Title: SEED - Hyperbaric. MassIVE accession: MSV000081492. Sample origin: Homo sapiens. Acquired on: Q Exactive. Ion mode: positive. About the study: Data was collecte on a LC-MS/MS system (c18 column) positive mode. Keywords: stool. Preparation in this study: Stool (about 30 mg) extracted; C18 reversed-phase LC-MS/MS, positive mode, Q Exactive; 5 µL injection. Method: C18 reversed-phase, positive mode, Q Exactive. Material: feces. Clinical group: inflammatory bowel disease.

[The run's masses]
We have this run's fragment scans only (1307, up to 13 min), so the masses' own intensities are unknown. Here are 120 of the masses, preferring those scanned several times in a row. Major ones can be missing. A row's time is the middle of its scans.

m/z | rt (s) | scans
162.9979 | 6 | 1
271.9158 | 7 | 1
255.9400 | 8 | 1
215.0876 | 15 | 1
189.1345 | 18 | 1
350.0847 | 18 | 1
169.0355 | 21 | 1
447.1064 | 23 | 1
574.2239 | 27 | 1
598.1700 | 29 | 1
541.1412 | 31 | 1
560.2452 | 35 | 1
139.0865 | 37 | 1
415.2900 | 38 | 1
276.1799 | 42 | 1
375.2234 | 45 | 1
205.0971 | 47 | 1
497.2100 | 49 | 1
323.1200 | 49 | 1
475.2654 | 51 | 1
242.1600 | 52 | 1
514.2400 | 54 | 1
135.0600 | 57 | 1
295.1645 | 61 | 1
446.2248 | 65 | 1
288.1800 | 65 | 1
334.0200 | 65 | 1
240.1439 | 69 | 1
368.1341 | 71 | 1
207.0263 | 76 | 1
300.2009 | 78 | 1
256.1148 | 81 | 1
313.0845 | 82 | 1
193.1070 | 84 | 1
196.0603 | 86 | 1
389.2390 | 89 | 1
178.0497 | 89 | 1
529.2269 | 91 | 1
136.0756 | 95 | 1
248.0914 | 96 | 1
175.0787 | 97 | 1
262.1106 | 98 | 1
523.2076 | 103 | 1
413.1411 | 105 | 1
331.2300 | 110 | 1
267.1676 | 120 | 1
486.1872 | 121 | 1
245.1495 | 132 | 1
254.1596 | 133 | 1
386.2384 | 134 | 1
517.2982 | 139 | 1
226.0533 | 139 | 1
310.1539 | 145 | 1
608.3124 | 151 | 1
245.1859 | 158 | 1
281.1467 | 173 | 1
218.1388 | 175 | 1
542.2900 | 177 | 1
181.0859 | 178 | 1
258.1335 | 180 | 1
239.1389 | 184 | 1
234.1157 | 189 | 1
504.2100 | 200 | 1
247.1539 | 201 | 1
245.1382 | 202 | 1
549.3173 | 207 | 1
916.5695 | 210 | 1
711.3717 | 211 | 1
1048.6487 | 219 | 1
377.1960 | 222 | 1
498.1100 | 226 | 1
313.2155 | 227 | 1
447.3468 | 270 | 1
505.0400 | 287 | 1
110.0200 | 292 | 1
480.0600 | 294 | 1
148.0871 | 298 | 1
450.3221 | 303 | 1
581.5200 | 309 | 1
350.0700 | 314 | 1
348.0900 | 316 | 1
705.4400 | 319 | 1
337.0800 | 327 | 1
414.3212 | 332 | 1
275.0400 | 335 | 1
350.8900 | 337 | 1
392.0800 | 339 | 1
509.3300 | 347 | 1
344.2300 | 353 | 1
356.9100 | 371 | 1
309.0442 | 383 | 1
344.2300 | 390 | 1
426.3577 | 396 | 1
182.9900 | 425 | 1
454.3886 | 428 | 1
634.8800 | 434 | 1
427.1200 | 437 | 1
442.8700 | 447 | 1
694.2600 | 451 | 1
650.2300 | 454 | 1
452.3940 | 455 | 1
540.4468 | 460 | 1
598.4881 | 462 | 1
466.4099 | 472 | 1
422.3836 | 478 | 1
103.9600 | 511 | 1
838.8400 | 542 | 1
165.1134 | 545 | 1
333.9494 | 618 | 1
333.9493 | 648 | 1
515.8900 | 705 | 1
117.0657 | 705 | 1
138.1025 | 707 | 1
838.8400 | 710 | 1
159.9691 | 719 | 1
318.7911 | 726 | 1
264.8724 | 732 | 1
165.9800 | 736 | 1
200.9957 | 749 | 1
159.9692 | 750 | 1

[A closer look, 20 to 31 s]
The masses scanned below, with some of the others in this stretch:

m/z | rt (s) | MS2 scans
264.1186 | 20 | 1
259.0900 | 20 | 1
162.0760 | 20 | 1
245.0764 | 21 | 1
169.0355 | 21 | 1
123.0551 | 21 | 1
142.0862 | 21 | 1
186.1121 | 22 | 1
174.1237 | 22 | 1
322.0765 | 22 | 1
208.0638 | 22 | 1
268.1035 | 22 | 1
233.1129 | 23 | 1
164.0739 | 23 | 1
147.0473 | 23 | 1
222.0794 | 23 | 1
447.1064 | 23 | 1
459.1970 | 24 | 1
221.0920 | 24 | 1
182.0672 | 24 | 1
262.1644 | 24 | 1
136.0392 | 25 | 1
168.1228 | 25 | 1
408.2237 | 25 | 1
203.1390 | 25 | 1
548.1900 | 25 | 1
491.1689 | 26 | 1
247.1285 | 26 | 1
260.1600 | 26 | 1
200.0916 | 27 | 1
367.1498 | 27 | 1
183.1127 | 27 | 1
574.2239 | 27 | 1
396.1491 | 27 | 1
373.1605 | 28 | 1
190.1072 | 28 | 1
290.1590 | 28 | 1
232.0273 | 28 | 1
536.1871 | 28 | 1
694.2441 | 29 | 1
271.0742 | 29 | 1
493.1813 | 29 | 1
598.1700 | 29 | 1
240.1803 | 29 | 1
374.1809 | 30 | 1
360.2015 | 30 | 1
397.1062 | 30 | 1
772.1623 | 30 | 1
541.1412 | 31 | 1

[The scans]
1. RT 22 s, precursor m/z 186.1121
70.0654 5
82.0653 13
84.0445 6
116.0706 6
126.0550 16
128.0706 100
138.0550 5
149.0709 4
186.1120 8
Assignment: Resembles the [M+H]+ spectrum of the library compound (CCC(C)C(NC(C)CC(C)=O)C(=O)O, m/z 216.1594); the precursor differs by -C2H6. Ion C9H16NO3+, neutral C9H15NO3. The link is tentative.
Peak formulas, by exact mass: 70.0654: C4H8N+; 82.0653: C5H8N+; 84.0445: C4H6NO+; 116.0706: C5H10NO2+ (C4H6O lost); 126.0550: C6H8NO2+ (C3H8O lost); 128.0706: C6H10NO2+ (C3H6O lost); 186.1120: C9H16NO3+ precursor

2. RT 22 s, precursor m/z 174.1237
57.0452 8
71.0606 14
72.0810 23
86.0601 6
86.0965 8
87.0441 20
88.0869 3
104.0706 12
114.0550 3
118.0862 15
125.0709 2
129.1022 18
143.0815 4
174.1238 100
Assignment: Ion C7H16N3O2+, likely [M+H]+ of C7H15N3O2; structure open. Class: Carboxylic acids and derivatives.
Candidates for C7H15N3O2 [M+H]+, with the chance of each: CN=C(N)NC(C(=O)O)C(C)C (in silico) 5%; CN=C(NC)NCCCC(=O)O (in silico) 4%; NIO, CC(=N)NCCCC(N)C(=O)O 4%; not listed 87%
Peak formulas, by exact mass: 57.0452: C2H5N2+; 71.0606: C3H7N2+; 72.0810: C4H10N+; 86.0601: C4H8NO+ (C3H8N2O lost); 86.0965: C5H12N+ (C2H4N2O2 lost); 87.0441: C4H7O2+ (C3H9N3 lost); 88.0869: C3H10N3+ (C4H6O2 lost); 104.0706: C4H10NO2+ (C3H6N2 lost); 114.0550: C5H8NO2+ (C2H8N2 lost); 118.0862: C5H12NO2+ (C2H4N2 lost); 125.0709: C6H9N2O+; 129.1022: C6H13N2O+ (CH3NO lost); 143.0815: C6H11N2O2+ (CH5N lost); 174.1238: C7H16N3O2+ precursor

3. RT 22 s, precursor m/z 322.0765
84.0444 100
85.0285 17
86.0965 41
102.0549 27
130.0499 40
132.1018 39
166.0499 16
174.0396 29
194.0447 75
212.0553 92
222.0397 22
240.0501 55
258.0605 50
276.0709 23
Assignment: Ion C11H16NO10+, likely [M+H]+ of C11H15NO10; structure open. Class: Carboxylic acids and derivatives.
Peak formulas, by exact mass: 84.0444: C4H6NO+; 85.0285: C4H5O2+; 86.0965: C5H12N+; 102.0549: C4H8NO2+; 130.0499: C5H8NO3+; 166.0499: C8H8NO3+; 174.0396: C6H8NO5+; 194.0447: C9H8NO4+; 212.0553: C9H10NO5+; 222.0397: C10H8NO5+; 240.0501: C10H10NO6+; 258.0605: C10H12NO7+ (CH2O2 + H2O lost); 276.0709: C10H14NO8+ (CH2O2 lost)

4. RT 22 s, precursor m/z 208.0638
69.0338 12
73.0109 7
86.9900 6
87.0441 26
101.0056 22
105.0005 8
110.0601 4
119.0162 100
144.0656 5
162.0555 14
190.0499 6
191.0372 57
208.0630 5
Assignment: The ion is C7H14NO4S+. Class: Carboxylic acids and derivatives.
Peak formulas, by exact mass: 69.0338: C4H5O+; 73.0109: C3H5S+; 86.9900: C3H3OS+; 87.0441: C4H7O2+; 101.0056: C4H5OS+; 105.0005: C3H5O2S+; 110.0601: C6H8NO+; 119.0162: C4H7O2S+ (C3H7NO2 lost); 144.0656: C6H10NO3+ (CH4OS lost); 191.0372: C7H11O4S+ (NH3 lost); 208.0630: C7H14NO4S+ precursor

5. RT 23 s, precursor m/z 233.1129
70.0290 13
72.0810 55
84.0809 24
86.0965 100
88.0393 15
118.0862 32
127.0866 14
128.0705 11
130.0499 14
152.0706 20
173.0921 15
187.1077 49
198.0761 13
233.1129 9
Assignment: Ion C9H17N2O5+, likely [M+H]+ of C9H16N2O5; structure open. Class: Carboxylic acids and derivatives.
Candidates for C9H16N2O5 [M+H]+, with the chance of each: Aspartyl-Valine, CC(C)C(NC(=O)C(N)CC(=O)O)C(=O)O 18%; not listed 82%
Peak formulas, by exact mass: 70.0290: C3H4NO+; 72.0810: C4H10N+; 84.0809: C5H10N+; 86.0965: C5H12N+; 88.0393: C3H6NO2+; 118.0862: C5H12NO2+; 127.0866: C6H11N2O+; 128.0705: C6H10NO2+; 130.0499: C5H8NO3+; 152.0706: C8H10NO2+; 173.0921: C7H13N2O3+ (C2H4O2 lost); 187.1077: C8H15N2O3+ (CH2O2 lost); 198.0761: C9H12NO4+ (H2O + NH3 lost); 233.1129: C9H17N2O5+ precursor

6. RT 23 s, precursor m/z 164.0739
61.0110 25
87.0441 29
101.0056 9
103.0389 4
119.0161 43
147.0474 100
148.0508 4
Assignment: The ion is C6H14NO2S+. Class: Carboxylic acids and derivatives.
Peak formulas, by exact mass: 61.0110: C2H5S+; 87.0441: C4H7O2+ (C2H7NS lost); 101.0056: C4H5OS+; 119.0161: C4H7O2S+ (C2H7N lost); 147.0474: C6H11O2S+ (NH3 lost)

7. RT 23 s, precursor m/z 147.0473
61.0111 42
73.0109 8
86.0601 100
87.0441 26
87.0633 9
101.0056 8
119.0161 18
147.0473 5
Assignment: The ion is C6H11O2S+. Another ion of the same compound would help confirm this. Some main peaks are unassigned, so the spectrum may be mixed.

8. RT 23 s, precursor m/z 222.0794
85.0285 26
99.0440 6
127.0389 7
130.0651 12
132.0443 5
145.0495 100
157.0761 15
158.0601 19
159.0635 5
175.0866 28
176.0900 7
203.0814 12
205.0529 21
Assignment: Best ion formula, uncertain: C8H16NO4S+. The call may need more than this one scan.
Peak formulas, by exact mass: 85.0285: C4H5O2+; 99.0440: C5H7O2+; 127.0389: C6H7O3+; 145.0495: C6H9O4+ (C2H7NS lost); 205.0529: C8H13O4S+ (NH3 lost)

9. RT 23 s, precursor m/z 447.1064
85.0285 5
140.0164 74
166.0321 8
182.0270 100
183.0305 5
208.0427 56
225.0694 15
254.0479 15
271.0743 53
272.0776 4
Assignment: Ion C17H23N2O10S+, likely [M+H]+ of C17H22N2O10S; structure open. Class: Carboxylic acids and derivatives.
Candidates for C17H22N2O10S [M+H]+, with the chance of each: CC(=O)Nc1ccc(OC2OC(C(=O)O)C(O)C(O)C2O)c(SCC(N)C(=O)O)c1 (in silico) 9%; CC(=O)Nc1ccc(O)c(SCC(N)C(=O)OC2OC(C(=O)O)C(O)C(O)C2O)c1 (in silico) 3%; not listed 88%
Peak formulas, by exact mass: 85.0285: C4H5O2+; 140.0164: C6H6NOS+; 166.0321: C8H8NOS+; 182.0270: C8H8NO2S+; 208.0427: C10H10NO2S+; 225.0694: C10H13N2O2S+; 254.0479: C11H12NO4S+; 271.0743: C11H15N2O4S+

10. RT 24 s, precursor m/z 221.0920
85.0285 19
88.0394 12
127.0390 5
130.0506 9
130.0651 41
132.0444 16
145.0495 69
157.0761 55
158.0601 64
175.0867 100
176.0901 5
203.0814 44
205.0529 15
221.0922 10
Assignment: Ion C11H13N2O3+, likely [M+H]+ of C11H12N2O3; structure open.
Candidates for C11H12N2O3 [M+H]+, with the chance of each: Oxindolylalanine, NC(CC1C(=O)Nc2ccccc21)C(=O)O 33%; O=C(O)C1CC2(O)c3ccccc3NC2N1 12%; O=CC1CC2(O)c3ccccc3NC2(O)N1 5%; not listed 50%
Peak formulas, by exact mass: 85.0285: C4H5O2+; 88.0394: C3H6NO2+; 127.0390: C6H7O3+ (C5H6N2 lost); 130.0506: C5H8NO3+ (C6H5N lost); 130.0651: C9H8N+ (C2H5NO3 lost); 132.0444: C8H6NO+ (C3H7NO2 lost); 157.0761: C10H9N2+ (CH2O2 + H2O lost); 158.0601: C10H8NO+ (CH5NO2 lost); 175.0867: C10H11N2O+ (CH2O2 lost); 203.0814: C11H11N2O2+ (H2O lost); 221.0922: C11H13N2O3+ precursor

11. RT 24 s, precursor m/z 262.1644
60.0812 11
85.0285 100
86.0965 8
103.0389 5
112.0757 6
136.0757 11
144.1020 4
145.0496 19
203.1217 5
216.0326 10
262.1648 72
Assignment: CAR 5:0;O, C12H23NO5, [M+H]+; acylcarnitine by its class-specific fragments. Only the carbons, unsaturation and extra oxygens of the chain are known.
Peak formulas, by exact mass: 60.0812: C3H10N+; 85.0285: C4H5O2+; 86.0965: C5H12N+; 103.0389: C4H7O3+; 112.0757: C6H10NO+; 136.0757: C8H10NO+; 144.1020: C7H14NO2+; 145.0496: C6H9O4+; 262.1648: C12H24NO5+ precursor

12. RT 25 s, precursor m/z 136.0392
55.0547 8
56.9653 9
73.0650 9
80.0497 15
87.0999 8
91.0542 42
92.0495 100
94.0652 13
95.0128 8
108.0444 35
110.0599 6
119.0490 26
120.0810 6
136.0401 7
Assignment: Best ion formula, uncertain: C7H6NO2+.
Candidates for C7H7NO3 [M+H-H2O]+, with the chance of each: 5-Aminosalicylic acid, Nc1ccc(O)c(C(=O)O)c1 17%; not listed 83%
Peak formulas, by exact mass: 80.0497: C5H6N+ (C2O2 lost); 92.0495: C6H6N+ (CO2 lost); 95.0128: C5H3O2+ (C2H3N lost); 108.0444: C6H6NO+ (CO lost); 136.0401: C7H6NO2+ precursor

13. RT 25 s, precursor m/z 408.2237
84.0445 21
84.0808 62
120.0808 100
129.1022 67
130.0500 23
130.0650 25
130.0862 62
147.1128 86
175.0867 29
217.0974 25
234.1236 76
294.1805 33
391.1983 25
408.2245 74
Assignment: Tentatively asparagylphenylalanyllysine, NCCCCC(NC(=O)C(Cc1ccccc1)NC(=O)C(N)CC(N)=O)C(=O)O or a related isomer (C19H29N5O5, [M+H]+). Class: Polypeptides.
Peak formulas, by exact mass: 84.0445: C4H6NO+; 84.0808: C5H10N+; 120.0808: C8H10N+; 129.1022: C6H13N2O+; 130.0500: C5H8NO3+; 130.0650: C9H8N+; 130.0862: C6H12NO2+; 147.1128: C6H15N2O2+; 175.0867: C10H11N2O+; 217.0974: C12H13N2O2+; 234.1236: C12H16N3O2+; 294.1805: C15H24N3O3+; 391.1983: C19H27N4O5+ (NH3 lost); 408.2245: C19H30N5O5+ precursor

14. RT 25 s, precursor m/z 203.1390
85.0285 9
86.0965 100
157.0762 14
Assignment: Ion C9H19N2O3+, likely [M+H]+ of C9H18N2O3; structure open. Class: Carboxylic acids and derivatives.
Candidates for C9H18N2O3 [M+H]+, with the chance of each: Ala-Ile, CCC(C)C(NC(=O)C(C)N)C(=O)O 23%; Ala-Leu, CC(C)CC(NC(=O)C(C)N)C(=O)O 4%; not listed 73%
Peak formulas, by exact mass: 85.0285: C4H5O2+; 86.0965: C5H12N+

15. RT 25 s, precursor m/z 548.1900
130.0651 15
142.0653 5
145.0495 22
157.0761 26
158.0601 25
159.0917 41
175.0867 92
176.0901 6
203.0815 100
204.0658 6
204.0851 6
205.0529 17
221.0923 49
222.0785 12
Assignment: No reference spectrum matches. No confident formula. Small ions: 159.0917 C10H11N2+, 157.0761 C10H9N2+, 130.0651 C9H8N+. Often a marker: 159.0917 (tryptophan immonium); isomers are possible.

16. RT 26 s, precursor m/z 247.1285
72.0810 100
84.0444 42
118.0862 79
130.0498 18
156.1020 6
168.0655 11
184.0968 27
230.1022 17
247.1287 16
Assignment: The ion is C10H19N2O5+. Class: Carboxylic acids and derivatives.
Peak formulas, by exact mass: 72.0810: C4H10N+; 84.0444: C4H6NO+; 118.0862: C5H12NO2+; 130.0498: C5H8NO3+; 156.1020: C8H14NO2+ (C2H5NO3 lost); 168.0655: C8H10NO3+; 184.0968: C9H14NO3+ (CH5NO2 lost); 230.1022: C10H16NO5+ (NH3 lost); 247.1287: C10H19N2O5+ precursor

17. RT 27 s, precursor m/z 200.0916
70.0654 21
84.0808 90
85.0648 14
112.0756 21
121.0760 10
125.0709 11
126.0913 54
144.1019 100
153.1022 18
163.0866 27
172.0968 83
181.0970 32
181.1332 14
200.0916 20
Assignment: The ion is C9H14NO4+.
Peak formulas, by exact mass: 70.0654: C4H8N+; 84.0808: C5H10N+; 85.0648: C5H9O+; 112.0756: C6H10NO+ (C3H4O3 lost); 126.0913: C7H12NO+ (C2H2O3 lost); 144.1019: C7H14NO2+ (C2O2 lost); 172.0968: C8H14NO3+ (CO lost); 200.0916: C9H14NO4+ precursor

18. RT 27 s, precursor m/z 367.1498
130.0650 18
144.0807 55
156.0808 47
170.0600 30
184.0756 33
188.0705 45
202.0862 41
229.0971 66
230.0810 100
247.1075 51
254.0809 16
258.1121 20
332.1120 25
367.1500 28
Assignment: Precursor ion composition C17H23N2O7+; no structure assigned.
Peak formulas, by exact mass: 130.0650: C9H8N+; 144.0807: C10H10N+; 156.0808: C11H10N+; 170.0600: C11H8NO+; 184.0756: C12H10NO+; 188.0705: C11H10NO2+; 202.0862: C12H12NO2+; 229.0971: C13H13N2O2+; 230.0810: C13H12NO3+; 247.1075: C13H15N2O3+; 254.0809: C15H12NO3+; 258.1121: C15H16NO3+; 332.1120: C17H18NO6+ (H2O + NH3 lost); 367.1500: C17H23N2O7+ precursor

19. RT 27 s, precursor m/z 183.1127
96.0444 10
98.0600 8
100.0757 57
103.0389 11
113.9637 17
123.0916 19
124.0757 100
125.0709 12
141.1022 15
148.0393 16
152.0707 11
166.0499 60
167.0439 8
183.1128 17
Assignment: Best ion formula, uncertain: C9H15N2O2+. May be an in-source fragment.
Peak formulas, by exact mass: 96.0444: C5H6NO+ (C4H9NO lost); 98.0600: C5H8NO+ (C4H7NO lost); 100.0757: C5H10NO+ (C4H5NO lost); 123.0916: C7H11N2+ (C2H4O2 lost); 124.0757: C7H10NO+ (C2H5NO lost); 125.0709: C6H9N2O+ (C3H6O lost); 141.1022: C7H13N2O+ (C2H2O lost); 152.0707: C8H10NO2+ (CH5N lost); 183.1128: C9H15N2O2+ precursor

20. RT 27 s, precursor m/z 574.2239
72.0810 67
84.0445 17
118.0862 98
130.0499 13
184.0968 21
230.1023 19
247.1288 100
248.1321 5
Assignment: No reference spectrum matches. No confident formula. Small ions: 130.0499 C5H8NO3+, 118.0862 C5H12NO2+, 84.0445 C4H6NO+, 72.0810 C4H10N+. Often a marker: 84.0445 (glutamate or glutamine fragment); isomers are possible.

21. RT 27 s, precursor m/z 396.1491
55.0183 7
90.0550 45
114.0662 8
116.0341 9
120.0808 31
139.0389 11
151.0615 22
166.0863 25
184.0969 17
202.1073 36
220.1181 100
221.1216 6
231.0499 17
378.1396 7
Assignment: The ion is C15H26NO11+.
Peak formulas, by exact mass: 55.0183: C3H3O+; 90.0550: C3H8NO2+; 116.0341: C4H6NO3+; 120.0808: C8H10N+; 139.0389: C7H7O3+; 166.0863: C9H12NO2+; 184.0969: C9H14NO3+; 202.1073: C9H16NO4+; 220.1181: C9H18NO5+; 231.0499: C9H11O7+; 378.1396: C15H24NO10+ (H2O lost)

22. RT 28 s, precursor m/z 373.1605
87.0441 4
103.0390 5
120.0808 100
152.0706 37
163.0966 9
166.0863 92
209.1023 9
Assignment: Best ion formula, uncertain: C16H25N2O8+. Another ion of the same compound would help confirm this.
Peak formulas, by exact mass: 87.0441: C4H7O2+; 103.0390: C4H7O3+; 120.0808: C8H10N+; 152.0706: C8H10NO2+; 163.0966: C7H15O4+; 166.0863: C9H12NO2+; 209.1023: C8H17O6+

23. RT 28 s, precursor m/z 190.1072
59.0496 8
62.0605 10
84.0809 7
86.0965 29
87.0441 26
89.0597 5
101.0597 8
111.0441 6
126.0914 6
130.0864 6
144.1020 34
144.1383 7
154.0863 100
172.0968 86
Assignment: The ion is C8H16NO4+.
Peak formulas, by exact mass: 59.0496: C3H7O+; 62.0605: C2H8NO+; 84.0809: C5H10N+; 86.0965: C5H12N+; 87.0441: C4H7O2+; 89.0597: C4H9O2+; 101.0597: C5H9O2+ (C3H7NO2 lost); 111.0441: C6H7O2+; 126.0914: C7H12NO+ (CH2O2 + H2O lost); 130.0864: C6H12NO2+ (C2H4O2 lost); 144.1020: C7H14NO2+ (CH2O2 lost); 154.0863: C8H12NO2+ (2 H2O lost); 172.0968: C8H14NO3+ (H2O lost)

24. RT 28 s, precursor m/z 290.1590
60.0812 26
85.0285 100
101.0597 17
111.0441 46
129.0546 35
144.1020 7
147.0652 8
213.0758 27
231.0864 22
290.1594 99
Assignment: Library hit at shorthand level: CAR 6:1;O2 | C13H23NO6 | [M+H]+. (acylcarnitine).
Peak formulas, by exact mass: 60.0812: C3H10N+; 85.0285: C4H5O2+; 101.0597: C5H9O2+; 111.0441: C6H7O2+; 129.0546: C6H9O3+; 144.1020: C7H14NO2+; 213.0758: C10H13O5+; 231.0864: C10H15O6+ (C3H9N lost); 290.1594: C13H24NO6+ precursor

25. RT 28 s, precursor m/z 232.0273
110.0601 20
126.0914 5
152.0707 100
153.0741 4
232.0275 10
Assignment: Best structure, with high confidence: Paracetamol sulfate, CC(=O)Nc1ccc(OS(=O)(=O)O)cc1 (C8H9NO5S, [M+H]+). Class: Organic sulfuric acids and derivatives.
Candidates for C8H9NO5S [M+H]+, with the chance of each: Paracetamol sulfate, CC(=O)Nc1ccc(OS(=O)(=O)O)cc1 91%; not listed 9%
Peak formulas, by exact mass: 110.0601: C6H8NO+; 152.0707: C8H10NO2+ (SO3 lost); 232.0275: C8H10NO5S+ precursor

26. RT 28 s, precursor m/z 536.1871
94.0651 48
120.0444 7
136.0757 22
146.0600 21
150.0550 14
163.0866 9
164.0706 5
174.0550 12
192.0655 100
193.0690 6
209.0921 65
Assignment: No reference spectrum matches. Formula candidates: C24H30N3O11+, score 0.08. Small ions: 136.0757 C8H10NO+, 94.0651 C6H8N+. Often a marker: 136.0757 (tyrosine immonium); isomers are possible.

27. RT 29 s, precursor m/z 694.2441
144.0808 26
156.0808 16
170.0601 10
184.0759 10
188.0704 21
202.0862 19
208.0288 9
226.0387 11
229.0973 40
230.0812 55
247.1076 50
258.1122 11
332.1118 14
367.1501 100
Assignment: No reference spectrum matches. No confident formula. Small ions: 156.0808 C11H10N+, 144.0808 C10H10N+.

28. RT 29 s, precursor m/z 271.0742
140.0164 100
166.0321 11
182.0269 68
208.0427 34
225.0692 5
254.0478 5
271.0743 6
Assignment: The ion is C11H15N2O4S+. Class: Carboxylic acids and derivatives.
Peak formulas, by exact mass: 140.0164: C6H6NOS+; 166.0321: C8H8NOS+; 182.0269: C8H8NO2S+ (C3H7NO2 lost); 208.0427: C10H10NO2S+ (CH5NO2 lost); 225.0692: C10H13N2O2S+ (CH2O2 lost); 254.0478: C11H12NO4S+ (NH3 lost); 271.0743: C11H15N2O4S+ precursor

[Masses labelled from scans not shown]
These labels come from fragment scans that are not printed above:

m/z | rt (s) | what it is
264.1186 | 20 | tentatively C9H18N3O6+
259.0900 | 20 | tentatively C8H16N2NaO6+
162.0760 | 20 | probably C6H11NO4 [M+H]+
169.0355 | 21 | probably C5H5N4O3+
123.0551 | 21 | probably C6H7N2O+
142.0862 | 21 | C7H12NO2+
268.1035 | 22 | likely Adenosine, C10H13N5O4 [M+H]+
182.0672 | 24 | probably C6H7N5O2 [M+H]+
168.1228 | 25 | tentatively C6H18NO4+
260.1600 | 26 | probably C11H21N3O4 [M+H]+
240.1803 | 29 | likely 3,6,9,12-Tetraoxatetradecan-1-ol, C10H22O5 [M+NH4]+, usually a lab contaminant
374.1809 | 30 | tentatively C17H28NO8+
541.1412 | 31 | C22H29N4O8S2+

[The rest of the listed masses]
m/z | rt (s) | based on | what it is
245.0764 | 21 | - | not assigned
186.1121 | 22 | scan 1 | probably C9H15NO3 [M+H]+
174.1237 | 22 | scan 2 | probably C7H15N3O2 [M+H]+
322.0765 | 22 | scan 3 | probably C11H15NO10 [M+H]+
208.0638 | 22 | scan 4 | C7H14NO4S+
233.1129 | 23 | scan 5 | probably C9H16N2O5 [M+H]+
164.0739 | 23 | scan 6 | C6H14NO2S+
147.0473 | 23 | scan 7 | probably C6H11O2S+ (the spectrum may be mixed)
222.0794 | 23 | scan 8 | tentatively C8H16NO4S+
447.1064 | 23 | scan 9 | probably C17H22N2O10S [M+H]+
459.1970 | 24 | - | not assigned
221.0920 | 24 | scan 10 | probably C11H12N2O3 [M+H]+
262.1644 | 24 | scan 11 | CAR 5:0;O, C12H23NO5 [M+H]+
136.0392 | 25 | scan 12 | tentatively C7H6NO2+
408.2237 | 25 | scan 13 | tentatively asparagylphenylalanyllysine or an isomer, C19H29N5O5 [M+H]+
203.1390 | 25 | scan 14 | probably C9H18N2O3 [M+H]+
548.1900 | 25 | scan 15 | not assigned
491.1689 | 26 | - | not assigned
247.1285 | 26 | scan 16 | C10H19N2O5+
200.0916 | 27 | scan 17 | C9H14NO4+
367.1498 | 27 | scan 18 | C17H23N2O7+
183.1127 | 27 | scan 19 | tentatively C9H15N2O2+
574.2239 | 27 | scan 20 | not assigned
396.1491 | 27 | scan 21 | C15H26NO11+
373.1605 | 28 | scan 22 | tentatively C16H25N2O8+
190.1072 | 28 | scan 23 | C8H16NO4+
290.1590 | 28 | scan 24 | putatively CAR 6:1;O2, C13H23NO6 [M+H]+
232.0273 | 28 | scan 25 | Paracetamol sulfate, C8H9NO5S [M+H]+
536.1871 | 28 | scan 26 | not assigned
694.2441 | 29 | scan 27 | not assigned
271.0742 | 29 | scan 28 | C11H15N2O4S+
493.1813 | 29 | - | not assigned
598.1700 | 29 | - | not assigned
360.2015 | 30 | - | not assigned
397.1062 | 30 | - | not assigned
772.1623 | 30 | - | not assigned